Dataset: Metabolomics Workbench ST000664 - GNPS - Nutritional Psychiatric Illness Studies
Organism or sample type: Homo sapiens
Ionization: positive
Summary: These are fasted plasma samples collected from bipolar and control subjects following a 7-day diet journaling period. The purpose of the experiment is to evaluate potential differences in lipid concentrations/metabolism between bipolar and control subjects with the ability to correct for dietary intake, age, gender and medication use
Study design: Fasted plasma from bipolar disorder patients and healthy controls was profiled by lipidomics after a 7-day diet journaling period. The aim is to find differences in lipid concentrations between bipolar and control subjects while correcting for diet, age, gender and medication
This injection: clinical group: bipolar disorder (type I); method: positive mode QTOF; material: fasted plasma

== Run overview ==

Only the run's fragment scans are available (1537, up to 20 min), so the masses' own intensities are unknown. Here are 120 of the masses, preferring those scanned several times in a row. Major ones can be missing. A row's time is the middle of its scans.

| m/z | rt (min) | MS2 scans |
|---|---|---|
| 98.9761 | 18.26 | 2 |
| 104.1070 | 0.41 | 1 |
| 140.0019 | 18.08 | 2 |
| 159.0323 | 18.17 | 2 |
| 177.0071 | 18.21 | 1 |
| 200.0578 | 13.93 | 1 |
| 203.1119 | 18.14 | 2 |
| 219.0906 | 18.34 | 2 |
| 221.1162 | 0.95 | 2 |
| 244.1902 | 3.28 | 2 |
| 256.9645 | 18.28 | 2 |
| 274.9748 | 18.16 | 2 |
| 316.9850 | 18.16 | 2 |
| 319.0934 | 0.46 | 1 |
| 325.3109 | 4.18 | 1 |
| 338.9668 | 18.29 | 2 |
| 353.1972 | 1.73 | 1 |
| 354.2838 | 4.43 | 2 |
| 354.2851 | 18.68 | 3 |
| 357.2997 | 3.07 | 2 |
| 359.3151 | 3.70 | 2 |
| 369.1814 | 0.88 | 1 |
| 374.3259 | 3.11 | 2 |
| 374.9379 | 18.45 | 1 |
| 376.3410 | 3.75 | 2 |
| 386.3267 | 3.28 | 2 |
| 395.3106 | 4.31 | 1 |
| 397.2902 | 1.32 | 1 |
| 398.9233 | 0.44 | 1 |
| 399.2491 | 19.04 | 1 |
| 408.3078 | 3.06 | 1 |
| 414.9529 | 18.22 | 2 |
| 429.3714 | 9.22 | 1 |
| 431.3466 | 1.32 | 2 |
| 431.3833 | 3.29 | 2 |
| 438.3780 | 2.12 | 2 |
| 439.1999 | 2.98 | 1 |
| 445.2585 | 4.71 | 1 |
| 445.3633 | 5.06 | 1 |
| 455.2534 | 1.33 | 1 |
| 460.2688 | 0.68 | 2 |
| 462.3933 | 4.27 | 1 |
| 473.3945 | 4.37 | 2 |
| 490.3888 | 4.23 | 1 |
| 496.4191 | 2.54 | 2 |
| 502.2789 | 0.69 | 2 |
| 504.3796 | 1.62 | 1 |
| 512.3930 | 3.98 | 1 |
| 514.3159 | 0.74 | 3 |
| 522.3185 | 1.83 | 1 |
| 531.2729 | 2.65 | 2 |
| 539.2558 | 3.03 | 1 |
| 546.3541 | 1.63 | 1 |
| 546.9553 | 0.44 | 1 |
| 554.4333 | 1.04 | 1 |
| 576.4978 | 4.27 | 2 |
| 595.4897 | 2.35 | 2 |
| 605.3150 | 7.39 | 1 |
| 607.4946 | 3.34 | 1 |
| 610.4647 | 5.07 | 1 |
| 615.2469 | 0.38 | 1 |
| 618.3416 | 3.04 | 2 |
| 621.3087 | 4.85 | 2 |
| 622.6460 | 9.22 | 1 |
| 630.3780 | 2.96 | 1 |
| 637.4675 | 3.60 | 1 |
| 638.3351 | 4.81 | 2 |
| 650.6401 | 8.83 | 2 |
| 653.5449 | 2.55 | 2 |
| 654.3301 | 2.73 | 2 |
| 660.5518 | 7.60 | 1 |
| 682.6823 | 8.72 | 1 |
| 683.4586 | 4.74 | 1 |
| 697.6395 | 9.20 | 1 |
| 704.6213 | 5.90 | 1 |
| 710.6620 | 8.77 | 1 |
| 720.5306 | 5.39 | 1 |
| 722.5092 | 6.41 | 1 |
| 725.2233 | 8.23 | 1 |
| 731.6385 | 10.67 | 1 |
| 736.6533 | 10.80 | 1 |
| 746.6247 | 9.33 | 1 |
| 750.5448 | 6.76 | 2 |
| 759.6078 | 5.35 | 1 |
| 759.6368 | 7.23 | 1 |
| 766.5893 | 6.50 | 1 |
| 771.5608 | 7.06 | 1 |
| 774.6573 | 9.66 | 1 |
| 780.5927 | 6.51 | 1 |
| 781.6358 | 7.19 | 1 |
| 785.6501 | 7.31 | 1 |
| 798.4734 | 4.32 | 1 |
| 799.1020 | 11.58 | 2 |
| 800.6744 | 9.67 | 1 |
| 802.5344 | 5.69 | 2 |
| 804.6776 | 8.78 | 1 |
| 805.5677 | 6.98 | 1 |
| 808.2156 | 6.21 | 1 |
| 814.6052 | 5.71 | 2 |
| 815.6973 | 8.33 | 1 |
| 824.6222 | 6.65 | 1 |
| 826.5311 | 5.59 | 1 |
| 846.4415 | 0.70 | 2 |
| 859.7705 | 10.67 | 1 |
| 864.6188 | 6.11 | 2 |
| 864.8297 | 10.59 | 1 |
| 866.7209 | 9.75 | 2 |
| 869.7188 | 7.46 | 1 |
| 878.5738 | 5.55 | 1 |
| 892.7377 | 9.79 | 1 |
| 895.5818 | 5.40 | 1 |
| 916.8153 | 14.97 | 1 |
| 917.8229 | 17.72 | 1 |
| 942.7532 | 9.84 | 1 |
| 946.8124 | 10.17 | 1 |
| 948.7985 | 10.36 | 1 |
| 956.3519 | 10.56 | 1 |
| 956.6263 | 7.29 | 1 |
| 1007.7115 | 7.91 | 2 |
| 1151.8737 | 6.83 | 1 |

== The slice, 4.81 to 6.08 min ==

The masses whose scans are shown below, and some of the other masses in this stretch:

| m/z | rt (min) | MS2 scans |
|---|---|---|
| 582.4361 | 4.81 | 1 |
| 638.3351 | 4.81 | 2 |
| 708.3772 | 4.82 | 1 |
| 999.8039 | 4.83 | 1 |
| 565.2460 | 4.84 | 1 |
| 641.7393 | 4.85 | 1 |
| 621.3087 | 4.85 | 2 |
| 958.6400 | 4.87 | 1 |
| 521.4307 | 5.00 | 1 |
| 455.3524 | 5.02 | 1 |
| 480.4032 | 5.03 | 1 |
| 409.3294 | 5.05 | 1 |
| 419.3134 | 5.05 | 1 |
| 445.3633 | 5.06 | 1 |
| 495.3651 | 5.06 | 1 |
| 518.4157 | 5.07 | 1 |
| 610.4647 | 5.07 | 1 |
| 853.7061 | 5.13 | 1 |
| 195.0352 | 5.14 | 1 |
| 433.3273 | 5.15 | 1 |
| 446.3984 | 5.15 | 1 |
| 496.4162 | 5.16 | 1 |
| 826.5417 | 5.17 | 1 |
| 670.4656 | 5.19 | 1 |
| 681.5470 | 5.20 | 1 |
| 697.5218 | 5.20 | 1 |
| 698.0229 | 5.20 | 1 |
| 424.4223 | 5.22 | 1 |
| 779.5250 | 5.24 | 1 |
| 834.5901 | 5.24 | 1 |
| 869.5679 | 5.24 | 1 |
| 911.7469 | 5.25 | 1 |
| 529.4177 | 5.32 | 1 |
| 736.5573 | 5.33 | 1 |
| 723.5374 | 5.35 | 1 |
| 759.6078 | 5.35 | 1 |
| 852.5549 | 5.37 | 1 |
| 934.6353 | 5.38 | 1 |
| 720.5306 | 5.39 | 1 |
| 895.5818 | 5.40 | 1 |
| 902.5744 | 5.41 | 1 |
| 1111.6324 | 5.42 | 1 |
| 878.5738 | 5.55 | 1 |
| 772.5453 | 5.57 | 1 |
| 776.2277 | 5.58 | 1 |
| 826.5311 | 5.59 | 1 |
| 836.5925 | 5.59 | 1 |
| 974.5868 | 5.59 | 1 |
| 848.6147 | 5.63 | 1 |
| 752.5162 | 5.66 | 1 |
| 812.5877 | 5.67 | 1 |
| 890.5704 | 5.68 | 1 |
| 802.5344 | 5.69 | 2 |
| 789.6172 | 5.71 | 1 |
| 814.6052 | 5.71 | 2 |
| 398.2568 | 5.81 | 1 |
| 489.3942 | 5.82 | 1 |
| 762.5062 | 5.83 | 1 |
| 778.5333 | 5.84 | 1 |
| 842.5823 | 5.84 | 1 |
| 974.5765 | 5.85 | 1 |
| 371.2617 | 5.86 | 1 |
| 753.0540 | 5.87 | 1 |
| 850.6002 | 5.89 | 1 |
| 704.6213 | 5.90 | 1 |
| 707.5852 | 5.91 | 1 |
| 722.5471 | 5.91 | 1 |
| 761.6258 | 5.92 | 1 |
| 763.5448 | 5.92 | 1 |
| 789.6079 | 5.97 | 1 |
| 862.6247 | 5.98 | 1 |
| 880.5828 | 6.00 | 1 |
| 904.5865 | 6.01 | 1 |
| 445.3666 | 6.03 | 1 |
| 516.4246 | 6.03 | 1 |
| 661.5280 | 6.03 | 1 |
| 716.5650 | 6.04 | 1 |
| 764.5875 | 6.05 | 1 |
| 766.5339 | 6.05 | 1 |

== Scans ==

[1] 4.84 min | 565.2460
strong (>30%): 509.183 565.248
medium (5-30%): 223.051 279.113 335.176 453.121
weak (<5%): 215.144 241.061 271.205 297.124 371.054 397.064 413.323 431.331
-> Ion formula probably C29H43O7P2+.
Annotated peaks:
- 271.205: C19H27O+
- 279.113: C8H25O6P2+
- 397.064: C17H19O7P2+
- 453.121: C21H27O7P2+
- 509.183: C25H35O7P2+ (loss of C4H8)
- 565.248: C29H43O7P2+ (precursor)

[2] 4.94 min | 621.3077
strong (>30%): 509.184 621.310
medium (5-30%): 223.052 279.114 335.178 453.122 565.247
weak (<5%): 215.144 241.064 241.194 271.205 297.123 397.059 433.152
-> C33H51O7P2+; most likely C33H50O7P2 as [M+H]+. No structure assigned.
Annotated peaks:
- 215.144: C15H19O+
- 223.052: C11H12O3P+
- 271.205: C19H27O+
- 397.059: C17H19O7P2+
- 453.122: C21H27O7P2+
- 509.184: C25H35O7P2+
- 565.247: C29H43O7P2+ (loss of C4H8)
- 621.310: C33H51O7P2+ (precursor)

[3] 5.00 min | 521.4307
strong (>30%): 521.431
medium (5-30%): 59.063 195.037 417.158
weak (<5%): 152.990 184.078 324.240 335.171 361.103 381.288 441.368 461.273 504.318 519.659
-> The ion is C31H57N2O4+. Another ion of the same compound would help confirm this.

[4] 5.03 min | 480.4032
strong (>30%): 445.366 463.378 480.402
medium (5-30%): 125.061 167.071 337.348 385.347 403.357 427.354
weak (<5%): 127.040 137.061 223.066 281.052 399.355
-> The ion is C29H54NO4+.
Annotated peaks:
- 125.061: C7H9O2+
- 137.061: C8H9O2+
- 167.071: C9H11O3+
- 337.348: C23H45O+
- 385.347: C27H45O+
- 403.357: C27H47O2+ (loss of C2H7NO2)
- 445.366: C29H49O3+ (loss of H2O + NH3)
- 463.378: C29H51O4+ (loss of NH3)
- 480.402: C29H54NO4+ (precursor)

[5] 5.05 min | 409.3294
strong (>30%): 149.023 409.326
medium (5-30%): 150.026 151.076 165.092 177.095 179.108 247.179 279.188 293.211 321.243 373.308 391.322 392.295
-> Precursor loses H2O to 391.322. Fragments with one fitting formula: 165.092 C10H13O2+.

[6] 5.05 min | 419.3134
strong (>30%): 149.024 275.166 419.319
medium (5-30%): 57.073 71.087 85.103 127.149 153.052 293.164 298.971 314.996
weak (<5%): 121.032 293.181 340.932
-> Ion formula probably C26H43O4+. This spectrum alone may not be enough to confirm it.
Annotated peaks:
- 127.149: C9H19+
- 149.024: C8H5O3+
- 275.166: C17H23O3+
- 419.319: C26H43O4+ (precursor)
Chance of each structure for C26H42O4 [M+H]+:
- 0.29 Diisononyl phthalate, CC(C)CCCCCCOC(=O)c1ccccc1C(=O)OCCCCCCC(C)C
- 0.04 Bis(3,5,5-trimethylhexyl) phthalate, CC(CCOC(=O)c1ccccc1C(=O)OCCC(C)CC(C)(C)C)CC(C)(C)C
- 0.67 something else

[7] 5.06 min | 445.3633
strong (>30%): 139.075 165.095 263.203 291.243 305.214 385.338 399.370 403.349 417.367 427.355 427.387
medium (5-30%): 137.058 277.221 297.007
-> Ion formula probably C29H49O3+. This scan alone may not settle the call.

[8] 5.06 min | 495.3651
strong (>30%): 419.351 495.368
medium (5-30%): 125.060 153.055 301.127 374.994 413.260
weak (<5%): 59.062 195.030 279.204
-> Candidate ion formulas, none certain: C29H51O6+, score 0.29.

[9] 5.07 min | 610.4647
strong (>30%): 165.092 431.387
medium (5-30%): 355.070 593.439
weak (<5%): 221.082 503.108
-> Tentatively Cc1c(C)c2c(c(C)c1OC1OC(CO)C(O)C(O)C1O)CCC(C)(CCCC(C)CCCC(C)CCCC(C)C)O2 or a related isomer (C35H60O7, [M+NH4]+).
Annotated peaks:
- 165.092: C10H13O2+
- 431.387: C29H51O2+
- 593.439: C35H61O7+ (loss of NH3)

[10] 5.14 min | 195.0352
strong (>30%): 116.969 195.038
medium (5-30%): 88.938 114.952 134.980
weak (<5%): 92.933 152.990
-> Reads as inorganic or metal-containing ion.

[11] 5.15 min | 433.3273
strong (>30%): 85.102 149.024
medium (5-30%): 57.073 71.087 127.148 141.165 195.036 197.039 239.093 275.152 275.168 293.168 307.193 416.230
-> Fragments with one fitting formula: 141.165 C10H21+, 127.148 C9H19+, 85.102 C6H13+. Candidate ion formulas, none certain: C27H45O4+, score 0.16. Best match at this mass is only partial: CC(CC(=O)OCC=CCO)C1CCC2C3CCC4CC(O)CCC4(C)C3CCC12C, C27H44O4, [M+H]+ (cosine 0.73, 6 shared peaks).

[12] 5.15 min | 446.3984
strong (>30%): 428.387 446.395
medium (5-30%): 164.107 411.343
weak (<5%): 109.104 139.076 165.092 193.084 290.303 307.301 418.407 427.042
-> Ion formula probably C29H52NO2+. Another ion of the same compound would help confirm this.

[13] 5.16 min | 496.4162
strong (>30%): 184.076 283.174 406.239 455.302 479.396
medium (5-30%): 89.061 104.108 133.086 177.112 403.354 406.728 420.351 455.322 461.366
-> Fragments with one fitting formula: 104.108 C5H14NO+, 89.061 C4H9O2+.

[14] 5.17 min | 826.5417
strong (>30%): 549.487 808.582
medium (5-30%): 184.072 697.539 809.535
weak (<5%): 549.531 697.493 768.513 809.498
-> PI 32:1, C41H77O13P, [M+NH4]+; phosphatidylinositol by its class-specific fragments. Only the total of carbons and double bonds is known.
Annotated peaks:
- 549.487: C35H65O4+
- 697.539: C37H78O9P+

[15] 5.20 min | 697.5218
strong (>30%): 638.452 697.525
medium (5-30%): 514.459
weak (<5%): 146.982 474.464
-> [M+Na]+ of SM 32:1;O2, C37H75N2O6P.
Annotated peaks:
- 514.459: C32H61NNaO2+
- 638.452: C34H66NNaO6P+ (loss of C3H9N)
- 697.525: C37H75N2NaO6P+ (precursor)

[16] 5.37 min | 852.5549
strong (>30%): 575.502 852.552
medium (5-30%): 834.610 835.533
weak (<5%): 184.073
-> Level 3: PI 34:2 | C43H79O13P | [M+NH4]+.
Annotated peaks:
- 575.502: C37H67O4+
- 835.533: C43H80O13P+ (loss of NH3)

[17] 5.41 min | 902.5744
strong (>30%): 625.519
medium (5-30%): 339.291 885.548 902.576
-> C47H85NO13P+; most likely C47H81O13P as [M+NH4]+. No structure assigned. Class: Glycerophospholipids.
Annotated peaks:
- 339.291: C21H39O3+
- 885.548: C47H82O13P+ (loss of NH3)
- 902.576: C47H85NO13P+ (precursor)

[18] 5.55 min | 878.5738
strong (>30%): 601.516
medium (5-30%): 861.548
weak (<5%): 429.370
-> Fragments are those of a phosphatidylinositol. Mass fits PI 36:3, C45H81O13P, as [M+NH4]+.
Annotated peaks:
- 861.548: C45H82O13P+ (loss of NH3)

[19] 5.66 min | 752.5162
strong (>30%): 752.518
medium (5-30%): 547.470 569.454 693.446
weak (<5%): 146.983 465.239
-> C40H76NNaO8P+; most likely C40H76NO8P as [M+Na]+. No structure assigned. Class: Glycerophospholipids.
Annotated peaks:
- 146.983: C2H5NaO4P+
- 693.446: C37H67NaO8P+ (loss of C3H9N)
- 752.518: C40H76NNaO8P+ (precursor)

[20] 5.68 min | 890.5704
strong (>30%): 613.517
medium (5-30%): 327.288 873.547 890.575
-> Fragments are those of a phosphatidylinositol. Mass fits PI 37:4, C46H81O13P, as [M+NH4]+.
Annotated peaks:
- 327.288: C20H39O3+
- 873.547: C46H82O13P+ (loss of NH3)
- 890.575: C46H85NO13P+ (precursor)

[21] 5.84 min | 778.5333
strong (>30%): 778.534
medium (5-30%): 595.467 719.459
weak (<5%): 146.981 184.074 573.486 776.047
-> Ion formula probably C42H78NNaO8P+. Class: Glycerophospholipids.

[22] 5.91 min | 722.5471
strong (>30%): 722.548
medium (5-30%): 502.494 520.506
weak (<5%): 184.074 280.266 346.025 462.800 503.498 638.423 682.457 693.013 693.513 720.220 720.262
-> Ion formula probably C40H78NNaO6P+. Another ion of the same compound would help confirm this.

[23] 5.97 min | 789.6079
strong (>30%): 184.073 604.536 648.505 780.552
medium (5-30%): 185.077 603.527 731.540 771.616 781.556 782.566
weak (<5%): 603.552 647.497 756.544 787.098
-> Ion formula probably C43H86N2O8P+.
Annotated peaks:
- 184.073: C5H15NO4P+
- 603.527: C34H72N2O4P+
- 731.540: C39H76N2O8P+ (loss of C4H10)

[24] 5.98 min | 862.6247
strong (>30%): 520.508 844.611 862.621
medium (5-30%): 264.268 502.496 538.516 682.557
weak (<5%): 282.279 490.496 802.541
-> A weak lead: Hex2Cer 34:1;O2, C46H87NO13, [M+H]+.
Annotated peaks:
- 264.268: C18H34N+
- 502.496: C34H64NO+
- 520.508: C34H66NO2+
- 844.611: C46H86NO12+ (loss of H2O)
- 862.621: C46H88NO13+ (precursor)

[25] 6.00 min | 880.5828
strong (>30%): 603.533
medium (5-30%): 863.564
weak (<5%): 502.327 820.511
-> C45H87NO13P+; most likely C45H83O13P as [M+NH4]+. No structure assigned. Class: Glycerophospholipids.
Annotated peaks:
- 603.533: C39H71O4+
- 863.564: C45H84O13P+ (loss of NH3)

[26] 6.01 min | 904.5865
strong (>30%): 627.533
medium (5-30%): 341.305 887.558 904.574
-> C47H87NO13P+; most likely C47H83O13P as [M+NH4]+. No structure assigned. Class: Glycerophospholipids.
Annotated peaks:
- 341.305: C21H41O3+
- 627.533: C41H71O4+

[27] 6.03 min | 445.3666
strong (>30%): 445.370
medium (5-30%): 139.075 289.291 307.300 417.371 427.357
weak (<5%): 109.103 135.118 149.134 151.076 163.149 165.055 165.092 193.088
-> The ion is C29H49O3+.
Annotated peaks:
- 135.118: C10H15+
- 139.075: C8H11O2+
- 149.134: C11H17+
- 151.076: C9H11O2+
- 163.149: C12H19+
- 165.055: C9H9O3+
- 165.092: C10H13O2+
- 193.088: C11H13O3+
- 289.291: C21H37+
- 307.300: C21H39O+
- 417.371: C28H49O2+ (loss of CO)
- 427.357: C29H47O2+ (loss of H2O)
- 445.370: C29H49O3+ (precursor)

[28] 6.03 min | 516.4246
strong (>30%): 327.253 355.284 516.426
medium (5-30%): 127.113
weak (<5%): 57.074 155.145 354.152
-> C29H58NO6+; most likely C29H54O6 as [M+NH4]+. No structure assigned. Class: Glycerolipids.
Annotated peaks:
- 127.113: C8H15O+
- 327.253: C19H35O4+
- 355.284: C21H39O4+
- 516.426: C29H58NO6+ (precursor)

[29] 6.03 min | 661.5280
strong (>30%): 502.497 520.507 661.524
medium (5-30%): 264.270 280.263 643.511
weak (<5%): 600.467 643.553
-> Tentative: PE-Cer 34:1;O2 (C36H73N2O6P, [M+H]+). (ceramide phosphoethanolamine).
Annotated peaks:
- 264.270: C18H34N+
- 280.263: C18H34NO+
- 502.497: C34H64NO+
- 520.507: C34H66NO2+
- 661.524: C36H74N2O6P+ (precursor)

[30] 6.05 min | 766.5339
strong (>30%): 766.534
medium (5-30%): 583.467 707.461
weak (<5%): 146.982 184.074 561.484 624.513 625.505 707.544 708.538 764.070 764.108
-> C41H78NNaO8P+; most likely C41H78NO8P as [M+Na]+. No structure assigned. Class: Glycerophospholipids.
Annotated peaks:
- 146.982: C2H5NaO4P+
- 707.461: C38H69NaO8P+ (loss of C3H9N)
- 766.534: C41H78NNaO8P+ (precursor)

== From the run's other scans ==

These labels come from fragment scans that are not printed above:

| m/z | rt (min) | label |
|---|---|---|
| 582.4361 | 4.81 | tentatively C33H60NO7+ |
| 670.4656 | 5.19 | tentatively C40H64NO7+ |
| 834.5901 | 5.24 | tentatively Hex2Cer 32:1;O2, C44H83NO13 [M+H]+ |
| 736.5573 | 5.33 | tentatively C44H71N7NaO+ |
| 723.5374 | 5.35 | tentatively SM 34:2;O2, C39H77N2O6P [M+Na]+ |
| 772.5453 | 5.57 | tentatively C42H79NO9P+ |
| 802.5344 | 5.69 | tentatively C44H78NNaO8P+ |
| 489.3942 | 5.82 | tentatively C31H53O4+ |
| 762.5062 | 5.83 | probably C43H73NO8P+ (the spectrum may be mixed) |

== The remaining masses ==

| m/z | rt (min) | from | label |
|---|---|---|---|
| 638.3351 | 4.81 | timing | probably [M+NH4]+ of the molecule that gives 621.3087 (C33H50O7P2) |
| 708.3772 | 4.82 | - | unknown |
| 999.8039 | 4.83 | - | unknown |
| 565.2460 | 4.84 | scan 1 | tentatively C29H43O7P2+ |
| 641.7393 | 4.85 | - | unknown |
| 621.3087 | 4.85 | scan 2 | probably C33H50O7P2 [M+H]+ |
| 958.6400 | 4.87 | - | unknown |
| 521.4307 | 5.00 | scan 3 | probably C31H57N2O4+ |
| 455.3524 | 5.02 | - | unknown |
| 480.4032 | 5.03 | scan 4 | C29H54NO4+ |
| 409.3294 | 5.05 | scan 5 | unknown |
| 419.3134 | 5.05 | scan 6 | tentatively C26H43O4+ |
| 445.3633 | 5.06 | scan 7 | tentatively C29H49O3+ |
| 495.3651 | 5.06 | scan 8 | unknown |
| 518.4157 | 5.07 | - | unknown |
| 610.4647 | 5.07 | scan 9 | tentatively Cc1c(C)c2c(c(C)c1OC1OC(CO)C(O)C(O)C1O)CCC(C)(CCCC(C)CCCC(C)CCCC(C)C)O2 or an isomer, C35H60O7 [M+NH4]+ |
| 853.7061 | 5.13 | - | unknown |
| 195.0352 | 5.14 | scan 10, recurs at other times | probably an inorganic or metal-containing ion (perhaps background, or a peak's tail) |
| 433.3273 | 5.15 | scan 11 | unknown |
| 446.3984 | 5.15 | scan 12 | tentatively C29H52NO2+ |
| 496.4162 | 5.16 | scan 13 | unknown |
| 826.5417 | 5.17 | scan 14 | PI 32:1, C41H77O13P [M+NH4]+ |
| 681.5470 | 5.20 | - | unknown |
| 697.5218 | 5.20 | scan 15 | SM 32:1;O2, C37H75N2O6P [M+Na]+ |
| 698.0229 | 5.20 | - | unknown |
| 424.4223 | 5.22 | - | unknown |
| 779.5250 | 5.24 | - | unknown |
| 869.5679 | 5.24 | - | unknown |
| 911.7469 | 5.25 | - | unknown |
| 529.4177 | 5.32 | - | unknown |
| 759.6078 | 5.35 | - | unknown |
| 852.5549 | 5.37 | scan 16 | PI 34:2, C43H79O13P [M+NH4]+ |
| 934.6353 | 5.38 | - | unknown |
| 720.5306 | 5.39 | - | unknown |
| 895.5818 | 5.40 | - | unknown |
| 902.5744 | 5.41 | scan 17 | probably C47H81O13P [M+NH4]+ |
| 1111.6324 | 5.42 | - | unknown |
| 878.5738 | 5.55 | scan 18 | PI 36:3, C45H81O13P [M+NH4]+ |
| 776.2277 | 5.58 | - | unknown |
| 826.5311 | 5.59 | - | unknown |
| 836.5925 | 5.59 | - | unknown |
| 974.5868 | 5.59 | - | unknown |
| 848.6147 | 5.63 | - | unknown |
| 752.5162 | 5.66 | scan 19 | probably C40H76NO8P [M+Na]+ |
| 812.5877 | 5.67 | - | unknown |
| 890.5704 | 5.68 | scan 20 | PI 37:4, C46H81O13P [M+NH4]+ |
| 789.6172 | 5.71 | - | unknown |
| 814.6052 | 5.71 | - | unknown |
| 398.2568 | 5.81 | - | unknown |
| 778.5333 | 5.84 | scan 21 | tentatively C42H78NNaO8P+ |
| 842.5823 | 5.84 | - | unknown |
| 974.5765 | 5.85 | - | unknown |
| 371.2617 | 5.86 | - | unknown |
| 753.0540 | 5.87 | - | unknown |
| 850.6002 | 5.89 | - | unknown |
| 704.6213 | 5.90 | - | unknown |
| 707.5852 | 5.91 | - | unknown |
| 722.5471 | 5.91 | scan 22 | tentatively C40H78NNaO6P+ |
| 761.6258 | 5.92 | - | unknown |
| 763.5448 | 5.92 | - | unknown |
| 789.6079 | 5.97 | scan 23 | tentatively C43H86N2O8P+ |
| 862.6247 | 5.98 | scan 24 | tentatively Hex2Cer 34:1;O2, C46H87NO13 [M+H]+ |
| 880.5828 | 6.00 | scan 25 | probably C45H83O13P [M+NH4]+ |
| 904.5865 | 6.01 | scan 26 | probably C47H83O13P [M+NH4]+ |
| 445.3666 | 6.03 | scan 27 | C29H49O3+ |
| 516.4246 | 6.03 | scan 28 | probably C29H54O6 [M+NH4]+ |
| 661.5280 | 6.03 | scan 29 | tentatively PE-Cer 34:1;O2 or an isomer, C36H73N2O6P [M+H]+ |
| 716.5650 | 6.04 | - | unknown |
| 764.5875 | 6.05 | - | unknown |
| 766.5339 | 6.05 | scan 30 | probably C41H78NO8P [M+Na]+ |

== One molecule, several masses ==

- At 4.85 min, 2 masses probably come from one molecule, C33H50O7P2: 621.3087 [M+H]+ and 638.3351 [M+NH4]+.